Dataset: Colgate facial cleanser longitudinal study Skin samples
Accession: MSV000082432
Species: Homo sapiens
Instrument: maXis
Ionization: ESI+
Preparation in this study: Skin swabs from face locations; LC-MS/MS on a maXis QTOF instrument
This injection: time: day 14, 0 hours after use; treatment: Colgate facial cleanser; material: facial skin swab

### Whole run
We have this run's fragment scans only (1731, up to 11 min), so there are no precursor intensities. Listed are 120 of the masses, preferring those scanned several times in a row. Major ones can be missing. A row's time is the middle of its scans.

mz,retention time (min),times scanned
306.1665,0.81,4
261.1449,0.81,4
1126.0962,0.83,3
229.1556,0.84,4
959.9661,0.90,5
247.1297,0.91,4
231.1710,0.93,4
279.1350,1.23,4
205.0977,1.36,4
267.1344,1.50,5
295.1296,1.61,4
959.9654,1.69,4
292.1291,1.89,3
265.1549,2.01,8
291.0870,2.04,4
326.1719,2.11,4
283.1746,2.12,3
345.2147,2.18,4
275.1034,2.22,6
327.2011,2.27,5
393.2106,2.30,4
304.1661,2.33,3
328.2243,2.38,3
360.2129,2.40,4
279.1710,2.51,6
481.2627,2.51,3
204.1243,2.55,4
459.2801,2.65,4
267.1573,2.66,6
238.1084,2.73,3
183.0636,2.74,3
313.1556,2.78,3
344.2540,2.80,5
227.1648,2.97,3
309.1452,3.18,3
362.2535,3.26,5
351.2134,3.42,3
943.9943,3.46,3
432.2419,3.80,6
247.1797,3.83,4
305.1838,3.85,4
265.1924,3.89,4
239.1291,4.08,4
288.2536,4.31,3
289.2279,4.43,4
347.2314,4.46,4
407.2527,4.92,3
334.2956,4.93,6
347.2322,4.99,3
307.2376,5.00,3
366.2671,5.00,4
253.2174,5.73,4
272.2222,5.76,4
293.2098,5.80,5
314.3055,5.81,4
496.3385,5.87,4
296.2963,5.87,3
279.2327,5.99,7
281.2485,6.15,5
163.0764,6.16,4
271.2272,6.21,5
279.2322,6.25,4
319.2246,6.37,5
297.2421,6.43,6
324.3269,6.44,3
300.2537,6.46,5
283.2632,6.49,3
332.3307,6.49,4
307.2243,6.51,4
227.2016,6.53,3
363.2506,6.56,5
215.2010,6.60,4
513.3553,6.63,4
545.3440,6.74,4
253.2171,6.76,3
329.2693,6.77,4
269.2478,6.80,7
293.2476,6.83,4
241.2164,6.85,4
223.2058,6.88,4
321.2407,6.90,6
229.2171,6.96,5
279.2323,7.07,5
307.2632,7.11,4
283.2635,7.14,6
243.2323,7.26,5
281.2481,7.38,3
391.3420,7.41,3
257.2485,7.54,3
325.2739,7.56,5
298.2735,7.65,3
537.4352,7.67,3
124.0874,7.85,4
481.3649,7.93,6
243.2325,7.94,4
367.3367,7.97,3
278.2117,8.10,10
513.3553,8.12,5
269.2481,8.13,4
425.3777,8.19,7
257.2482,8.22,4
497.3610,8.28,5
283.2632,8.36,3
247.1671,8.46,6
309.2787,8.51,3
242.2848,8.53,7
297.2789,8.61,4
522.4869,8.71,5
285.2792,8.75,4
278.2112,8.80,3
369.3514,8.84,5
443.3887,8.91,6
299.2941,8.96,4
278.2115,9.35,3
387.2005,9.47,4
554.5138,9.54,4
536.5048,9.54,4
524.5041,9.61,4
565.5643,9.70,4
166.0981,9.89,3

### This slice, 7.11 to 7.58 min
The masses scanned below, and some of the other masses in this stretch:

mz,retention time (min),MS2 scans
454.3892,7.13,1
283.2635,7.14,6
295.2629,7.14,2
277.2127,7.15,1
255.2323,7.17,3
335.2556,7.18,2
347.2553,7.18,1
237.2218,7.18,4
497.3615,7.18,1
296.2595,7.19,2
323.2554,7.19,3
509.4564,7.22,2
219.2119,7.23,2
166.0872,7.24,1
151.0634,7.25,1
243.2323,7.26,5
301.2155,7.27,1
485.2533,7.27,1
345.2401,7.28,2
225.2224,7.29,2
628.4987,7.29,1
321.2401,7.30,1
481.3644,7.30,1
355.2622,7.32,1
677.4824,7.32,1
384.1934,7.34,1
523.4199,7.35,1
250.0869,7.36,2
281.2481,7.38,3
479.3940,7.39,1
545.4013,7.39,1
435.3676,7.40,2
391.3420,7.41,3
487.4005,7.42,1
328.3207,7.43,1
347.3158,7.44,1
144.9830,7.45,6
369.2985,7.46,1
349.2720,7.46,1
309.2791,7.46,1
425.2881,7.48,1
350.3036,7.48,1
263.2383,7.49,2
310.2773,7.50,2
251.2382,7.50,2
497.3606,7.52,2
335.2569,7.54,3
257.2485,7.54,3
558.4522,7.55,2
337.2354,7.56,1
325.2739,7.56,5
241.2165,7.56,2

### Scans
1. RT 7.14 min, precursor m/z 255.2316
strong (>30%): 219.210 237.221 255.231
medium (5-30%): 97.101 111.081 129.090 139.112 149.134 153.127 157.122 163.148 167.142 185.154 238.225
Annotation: Ion formula C16H31O2+; adduct and structure open.
Peak formulas, by exact mass:
97.101: C7H13+
111.081: C7H11O+
129.090: C7H13O2+
139.112: C9H15O+
153.127: C10H17O+
157.122: C9H17O2+
167.142: C11H19O+
185.154: C11H21O2+
219.210: C16H27+
237.221: C16H29O+
255.231: C16H31O2+ (precursor)

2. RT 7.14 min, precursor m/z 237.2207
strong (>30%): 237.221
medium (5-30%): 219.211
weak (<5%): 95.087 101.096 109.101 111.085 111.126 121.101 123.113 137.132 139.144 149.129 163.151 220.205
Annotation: Ion formula C16H29O+; adduct and structure open.
Peak formulas, by exact mass:
95.087: C7H11+
101.096: C6H13O+
109.101: C8H13+
121.101: C9H13+
137.132: C10H17+
219.211: C16H27+
237.221: C16H29O+ (precursor)

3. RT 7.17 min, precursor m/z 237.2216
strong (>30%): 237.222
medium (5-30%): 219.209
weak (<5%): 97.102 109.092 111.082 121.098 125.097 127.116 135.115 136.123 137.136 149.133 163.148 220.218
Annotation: Likely formula C16H28O ([M+H]+, ion C16H29O+).
Peak formulas, by exact mass:
97.102: C7H13+
125.097: C8H13O+
135.115: C10H15+
149.133: C11H17+
163.148: C12H19+
219.209: C16H27+
237.222: C16H29O+ (precursor)

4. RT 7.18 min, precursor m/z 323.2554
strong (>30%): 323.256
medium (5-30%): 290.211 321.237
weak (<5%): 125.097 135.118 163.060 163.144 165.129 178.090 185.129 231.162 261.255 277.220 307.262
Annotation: Ion formula C20H35O3+; adduct and structure open. A better scan would help confirm this.

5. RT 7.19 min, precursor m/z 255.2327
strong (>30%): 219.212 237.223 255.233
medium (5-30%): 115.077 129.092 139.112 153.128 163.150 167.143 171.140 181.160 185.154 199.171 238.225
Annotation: Ion formula C16H31O2+; adduct and structure open.
Peak formulas, by exact mass:
139.112: C9H15O+
153.128: C10H17O+
167.143: C11H19O+
181.160: C12H21O+
185.154: C11H21O2+
219.212: C16H27+
237.223: C16H29O+
255.233: C16H31O2+ (precursor)

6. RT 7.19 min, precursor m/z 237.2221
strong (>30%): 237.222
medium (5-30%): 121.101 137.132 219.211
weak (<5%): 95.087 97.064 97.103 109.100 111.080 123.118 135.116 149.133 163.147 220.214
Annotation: Ion formula C16H29O+; adduct and structure open.
Peak formulas, by exact mass:
95.087: C7H11+
97.064: C6H9O+
109.100: C8H13+
111.080: C7H11O+
121.101: C9H13+
123.118: C9H15+
135.116: C10H15+
137.132: C10H17+
149.133: C11H17+
163.147: C12H19+
219.211: C16H27+
237.222: C16H29O+ (precursor)

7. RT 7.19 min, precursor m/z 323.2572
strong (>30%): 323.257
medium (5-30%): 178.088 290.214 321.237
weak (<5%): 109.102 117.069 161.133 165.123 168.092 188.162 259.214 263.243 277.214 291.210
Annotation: Ion formula C20H35O3+; adduct and structure open. A better scan would help confirm this.

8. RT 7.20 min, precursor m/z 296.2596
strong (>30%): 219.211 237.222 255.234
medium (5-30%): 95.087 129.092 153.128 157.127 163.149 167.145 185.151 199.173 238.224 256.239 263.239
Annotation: Best ion formula, uncertain: C18H34NO2+. A better scan would help confirm this.

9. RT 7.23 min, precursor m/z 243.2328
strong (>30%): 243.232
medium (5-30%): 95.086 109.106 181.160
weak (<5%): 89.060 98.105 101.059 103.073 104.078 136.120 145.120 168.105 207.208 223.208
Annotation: Ion formula C15H31O2+; adduct and structure open. A better scan would help confirm this.

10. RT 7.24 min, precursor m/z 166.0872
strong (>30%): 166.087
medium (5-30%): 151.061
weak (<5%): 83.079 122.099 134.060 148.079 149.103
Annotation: Best ion formula, uncertain: C9H12NO2+. Possibly formed in the source.

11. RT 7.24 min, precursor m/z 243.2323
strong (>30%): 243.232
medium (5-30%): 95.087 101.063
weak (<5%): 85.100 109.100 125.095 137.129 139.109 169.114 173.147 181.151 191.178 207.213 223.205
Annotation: Ion formula C15H31O2+; adduct and structure open. A better scan would help confirm this.

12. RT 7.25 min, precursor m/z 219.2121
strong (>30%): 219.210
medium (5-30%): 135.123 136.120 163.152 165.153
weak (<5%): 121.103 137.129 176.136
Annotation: Ion formula C16H27+; adduct and structure open. A better scan would help confirm this.

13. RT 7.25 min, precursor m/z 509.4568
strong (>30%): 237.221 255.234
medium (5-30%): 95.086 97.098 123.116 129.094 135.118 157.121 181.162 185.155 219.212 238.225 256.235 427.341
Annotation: Best ion formula, uncertain: C32H61O4+. Another ion of the same compound would help confirm this.

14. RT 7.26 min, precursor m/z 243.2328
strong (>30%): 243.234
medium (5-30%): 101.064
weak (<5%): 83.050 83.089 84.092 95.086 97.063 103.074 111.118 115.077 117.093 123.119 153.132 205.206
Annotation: Small ions: 111.118 C8H15+. No formula scored well. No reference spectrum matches.

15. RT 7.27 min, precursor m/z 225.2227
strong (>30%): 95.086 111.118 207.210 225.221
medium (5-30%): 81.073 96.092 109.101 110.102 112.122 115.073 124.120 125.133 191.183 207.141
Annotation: Ion formula C15H29O+; adduct and structure open.
Peak formulas, by exact mass:
95.086: C7H11+
109.101: C8H13+
111.118: C8H15+
125.133: C9H17+
207.210: C15H27+
225.221: C15H29O+ (precursor)

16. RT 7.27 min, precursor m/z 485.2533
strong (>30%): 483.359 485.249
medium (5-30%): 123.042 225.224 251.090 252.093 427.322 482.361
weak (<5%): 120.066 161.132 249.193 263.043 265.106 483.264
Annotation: Small ions: 161.132 C12H17+, 120.066 C4H10NO3+. No formula scored well. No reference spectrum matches.

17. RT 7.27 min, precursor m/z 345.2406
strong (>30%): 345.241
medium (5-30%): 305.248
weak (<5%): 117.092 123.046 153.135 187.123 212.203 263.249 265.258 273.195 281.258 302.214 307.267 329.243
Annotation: Ion formula C20H34NaO3+; adduct and structure open. Another ion of the same compound would help confirm this.

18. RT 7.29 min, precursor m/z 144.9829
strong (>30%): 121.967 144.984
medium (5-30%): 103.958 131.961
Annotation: Reads as chromium adduct ion (CrC2H7NO3+).

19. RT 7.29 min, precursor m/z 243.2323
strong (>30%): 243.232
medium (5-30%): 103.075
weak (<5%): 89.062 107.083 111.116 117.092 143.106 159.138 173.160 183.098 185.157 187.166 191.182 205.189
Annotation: Likely formula C15H30O2 ([M+H]+, ion C15H31O2+).

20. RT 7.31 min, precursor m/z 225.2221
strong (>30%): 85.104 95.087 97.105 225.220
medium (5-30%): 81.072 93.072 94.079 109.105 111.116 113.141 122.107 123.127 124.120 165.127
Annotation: Ion formula C15H29O+; adduct and structure open. A better scan would help confirm this. Some main peaks are unassigned, so the spectrum may be mixed.

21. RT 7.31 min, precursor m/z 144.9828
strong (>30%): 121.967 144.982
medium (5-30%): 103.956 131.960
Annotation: Reads as chromium adduct ion (CrC2H7NO3+).

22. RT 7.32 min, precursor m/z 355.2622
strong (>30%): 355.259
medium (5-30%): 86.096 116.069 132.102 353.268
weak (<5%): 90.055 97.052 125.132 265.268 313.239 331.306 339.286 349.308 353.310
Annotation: Small ions: 125.132 C9H17+, 90.055 C3H8NO2+, 86.096 C5H12N+. Often a marker: 86.096 (leucine or isoleucine immonium); isomers are possible. No formula scored well. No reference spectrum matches.

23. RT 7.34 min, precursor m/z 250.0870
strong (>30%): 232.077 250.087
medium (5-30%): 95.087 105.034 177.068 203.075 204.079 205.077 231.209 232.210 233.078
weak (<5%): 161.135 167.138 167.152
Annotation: Best ion formula, uncertain: C16H12NO2+. A better scan would help confirm this.
Peak formulas, by exact mass:
105.034: C7H5O+
177.068: C14H9+
204.079: C15H10N+
232.077: C16H10NO+
250.087: C16H12NO2+ (precursor)

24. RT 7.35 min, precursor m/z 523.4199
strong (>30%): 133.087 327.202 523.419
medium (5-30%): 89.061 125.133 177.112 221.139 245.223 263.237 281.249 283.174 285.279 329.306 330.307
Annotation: Likely formula C28H58O8 ([M+H]+, ion C28H59O8+). Likely class: Organooxygen compounds.
Candidates for C28H58O8 [M+H]+, with the chance of each:
CCCCCCCCCCCCCCOCCOCCOCCOCCOCCOCCOCCO (0.45)
other (0.55)
Peak formulas, by exact mass:
125.133: C9H17+
263.237: C18H31O+
281.249: C18H33O2+
283.174: C12H27O7+
285.279: C18H37O2+
327.202: C14H31O8+
329.306: C20H41O3+
523.419: C28H59O8+ (precursor)

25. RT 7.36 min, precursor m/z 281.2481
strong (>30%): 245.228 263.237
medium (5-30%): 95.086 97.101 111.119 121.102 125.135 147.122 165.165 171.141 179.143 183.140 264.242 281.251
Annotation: Ion formula C18H33O2+; adduct and structure open. A better scan would help confirm this.
Peak formulas, by exact mass:
95.086: C7H11+
97.101: C7H13+
121.102: C9H13+
179.143: C12H19O+
263.237: C18H31O+

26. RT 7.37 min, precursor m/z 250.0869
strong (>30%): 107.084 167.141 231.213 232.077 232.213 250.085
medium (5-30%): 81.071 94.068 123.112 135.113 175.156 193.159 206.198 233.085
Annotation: Ion formula C16H12NO2+; adduct and structure open. A better scan would help confirm this.

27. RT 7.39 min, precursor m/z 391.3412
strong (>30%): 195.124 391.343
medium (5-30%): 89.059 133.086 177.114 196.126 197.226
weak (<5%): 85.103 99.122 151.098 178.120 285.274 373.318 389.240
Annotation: Likely formula C22H46O5 ([M+H]+, ion C22H47O5+). Likely class: Organooxygen compounds.
Candidates for C22H46O5 [M+H]+, with the chance of each:
2-[2-[2-(2-tetradecoxyethoxy)ethoxy]ethoxy]ethanol, CCCCCCCCCCCCCCOCCOCCOCCOCCO (0.58)
other (0.42)
Peak formulas, by exact mass:
195.124: C8H19O5+
197.226: C14H29+
391.343: C22H47O5+ (precursor)

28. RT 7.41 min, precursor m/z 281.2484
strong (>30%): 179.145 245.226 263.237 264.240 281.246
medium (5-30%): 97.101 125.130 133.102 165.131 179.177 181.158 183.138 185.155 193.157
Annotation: A weak lead: FA 18:2, C18H32O2, [M+H]+.
Peak formulas, by exact mass:
97.101: C7H13+
133.102: C10H13+
181.158: C12H21O+
183.138: C11H19O2+
185.155: C11H21O2+
193.157: C13H21O+
245.226: C18H29+
263.237: C18H31O+
281.246: C18H33O2+ (precursor)

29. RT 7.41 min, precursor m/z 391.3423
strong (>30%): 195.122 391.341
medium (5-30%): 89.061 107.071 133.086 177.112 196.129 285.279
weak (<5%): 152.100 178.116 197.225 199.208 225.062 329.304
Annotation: Likely formula C22H46O5 ([M+H]+, ion C22H47O5+). Likely class: Organooxygen compounds.
Candidates for C22H46O5 [M+H]+, with the chance of each:
2-[2-[2-(2-tetradecoxyethoxy)ethoxy]ethoxy]ethanol, CCCCCCCCCCCCCCOCCOCCOCCOCCO (0.58)
other (0.42)
Peak formulas, by exact mass:
107.071: C4H11O3+
195.122: C8H19O5+
197.225: C14H29+
285.279: C18H37O2+
391.341: C22H47O5+ (precursor)

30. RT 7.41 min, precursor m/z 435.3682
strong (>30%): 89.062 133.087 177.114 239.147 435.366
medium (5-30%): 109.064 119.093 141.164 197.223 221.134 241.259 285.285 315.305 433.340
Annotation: Likely formula C24H50O6 ([M+H]+, ion C24H51O6+).

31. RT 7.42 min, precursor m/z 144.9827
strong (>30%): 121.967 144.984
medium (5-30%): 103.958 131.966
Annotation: Reads as chromium adduct ion (CrC2H7NO3+).

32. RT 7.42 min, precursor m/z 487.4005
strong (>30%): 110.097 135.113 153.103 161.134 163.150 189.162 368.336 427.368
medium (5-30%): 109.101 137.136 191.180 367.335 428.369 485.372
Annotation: Small ions: 110.097 C7H12N+. No formula scored well. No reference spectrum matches.

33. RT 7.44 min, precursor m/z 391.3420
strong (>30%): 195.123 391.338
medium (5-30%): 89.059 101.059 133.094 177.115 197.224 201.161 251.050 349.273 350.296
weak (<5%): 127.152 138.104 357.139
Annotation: Best ion formula, uncertain: C22H47O5+.
Candidates for C22H46O5 [M+H]+, with the chance of each:
2-[2-[2-(2-tetradecoxyethoxy)ethoxy]ethoxy]ethanol, CCCCCCCCCCCCCCOCCOCCOCCOCCO (0.38)
2-[2-[2-(2-tetradecan-6-yloxyethoxy)ethoxy]ethoxy]ethanol, CCCCCCCCC(CCCCC)OCCOCCOCCOCCO (0.04)
other (0.58)
Peak formulas, by exact mass:
101.059: C5H9O2+
195.123: C8H19O5+
391.338: C22H47O5+ (precursor)

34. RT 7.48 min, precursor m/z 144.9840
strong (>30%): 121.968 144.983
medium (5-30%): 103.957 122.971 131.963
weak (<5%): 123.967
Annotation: Best ion formula, uncertain: C5H2N2NaS+. A better scan would help confirm this. Some main peaks are unassigned, so the spectrum may be mixed.

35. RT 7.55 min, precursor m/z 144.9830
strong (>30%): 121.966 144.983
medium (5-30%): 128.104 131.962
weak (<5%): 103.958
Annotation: Reads as chromium adduct ion (CrC2H7NO3+).

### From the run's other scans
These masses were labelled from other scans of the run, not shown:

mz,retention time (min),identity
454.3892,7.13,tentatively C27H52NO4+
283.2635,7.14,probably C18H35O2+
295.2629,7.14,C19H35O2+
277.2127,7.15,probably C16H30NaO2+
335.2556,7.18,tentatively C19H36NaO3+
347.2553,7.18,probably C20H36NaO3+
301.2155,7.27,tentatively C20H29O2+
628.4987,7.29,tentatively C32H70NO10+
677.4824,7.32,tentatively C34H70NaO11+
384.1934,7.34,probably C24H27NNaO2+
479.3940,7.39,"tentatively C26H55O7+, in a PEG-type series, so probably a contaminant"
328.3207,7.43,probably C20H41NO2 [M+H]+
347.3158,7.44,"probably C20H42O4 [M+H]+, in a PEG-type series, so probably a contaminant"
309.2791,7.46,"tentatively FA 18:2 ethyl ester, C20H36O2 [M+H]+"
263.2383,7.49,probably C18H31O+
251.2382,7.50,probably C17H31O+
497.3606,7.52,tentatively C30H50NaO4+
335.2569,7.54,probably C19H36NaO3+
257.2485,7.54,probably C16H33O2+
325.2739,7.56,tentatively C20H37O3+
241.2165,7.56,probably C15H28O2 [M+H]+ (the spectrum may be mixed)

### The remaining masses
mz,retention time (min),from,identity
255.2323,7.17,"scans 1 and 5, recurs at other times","C16H31O2+ (perhaps background, or a peak's tail)"
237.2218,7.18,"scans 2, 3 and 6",probably C16H28O [M+H]+
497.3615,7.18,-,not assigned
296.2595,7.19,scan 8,tentatively C18H34NO2+
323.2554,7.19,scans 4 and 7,probably C20H35O3+
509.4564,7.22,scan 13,tentatively C32H61O4+
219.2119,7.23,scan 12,probably C16H27+
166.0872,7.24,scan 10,tentatively C9H12NO2+
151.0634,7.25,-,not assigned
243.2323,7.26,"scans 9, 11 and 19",probably C15H30O2 [M+H]+
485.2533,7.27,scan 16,not assigned
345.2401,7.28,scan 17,probably C20H34NaO3+
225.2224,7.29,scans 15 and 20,C15H29O+
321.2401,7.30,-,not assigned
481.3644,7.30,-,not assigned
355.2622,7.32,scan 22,not assigned
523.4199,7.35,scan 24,"probably C28H58O8 [M+H]+, in a PEG-type series, so probably a contaminant"
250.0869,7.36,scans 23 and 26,tentatively C16H12NO2+
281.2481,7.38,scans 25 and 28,"tentatively FA 18:2, C18H32O2 [M+H]+"
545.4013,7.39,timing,"probably [M+Na]+ of the molecule that gives 523.4199 (C28H58O8), in a PEG-type series, so probably a contaminant"
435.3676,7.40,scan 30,"probably C24H50O6 [M+H]+, in a PEG-type series, so probably a contaminant"
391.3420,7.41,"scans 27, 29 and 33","probably C22H46O5 [M+H]+, in a PEG-type series, so probably a contaminant"
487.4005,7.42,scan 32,not assigned
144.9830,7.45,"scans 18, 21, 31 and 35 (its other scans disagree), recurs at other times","probably a chromium adduct ion (perhaps background, or a peak's tail)"
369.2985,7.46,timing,"probably [M+Na]+ of the molecule that gives 347.3158 (C20H42O4), in a PEG-type series, so probably a contaminant"
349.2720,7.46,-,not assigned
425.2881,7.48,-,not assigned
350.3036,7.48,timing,probably [M+Na]+ of the molecule that gives 328.3207 (C20H41NO2)
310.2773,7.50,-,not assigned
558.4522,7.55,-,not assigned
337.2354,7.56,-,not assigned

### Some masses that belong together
- At 7.35 min, 2 masses probably come from one molecule, C28H58O8, in a PEG-type series, so probably a contaminant: 523.4199 [M+H]+ and 545.4013 [M+Na]+.
- At 7.43 min, 2 masses probably come from one molecule, C20H41NO2: 328.3207 [M+H]+ and 350.3036 [M+Na]+.
- At 7.44 min, 2 masses probably come from one molecule, C20H42O4, in a PEG-type series, so probably a contaminant: 347.3158 [M+H]+ and 369.2985 [M+Na]+.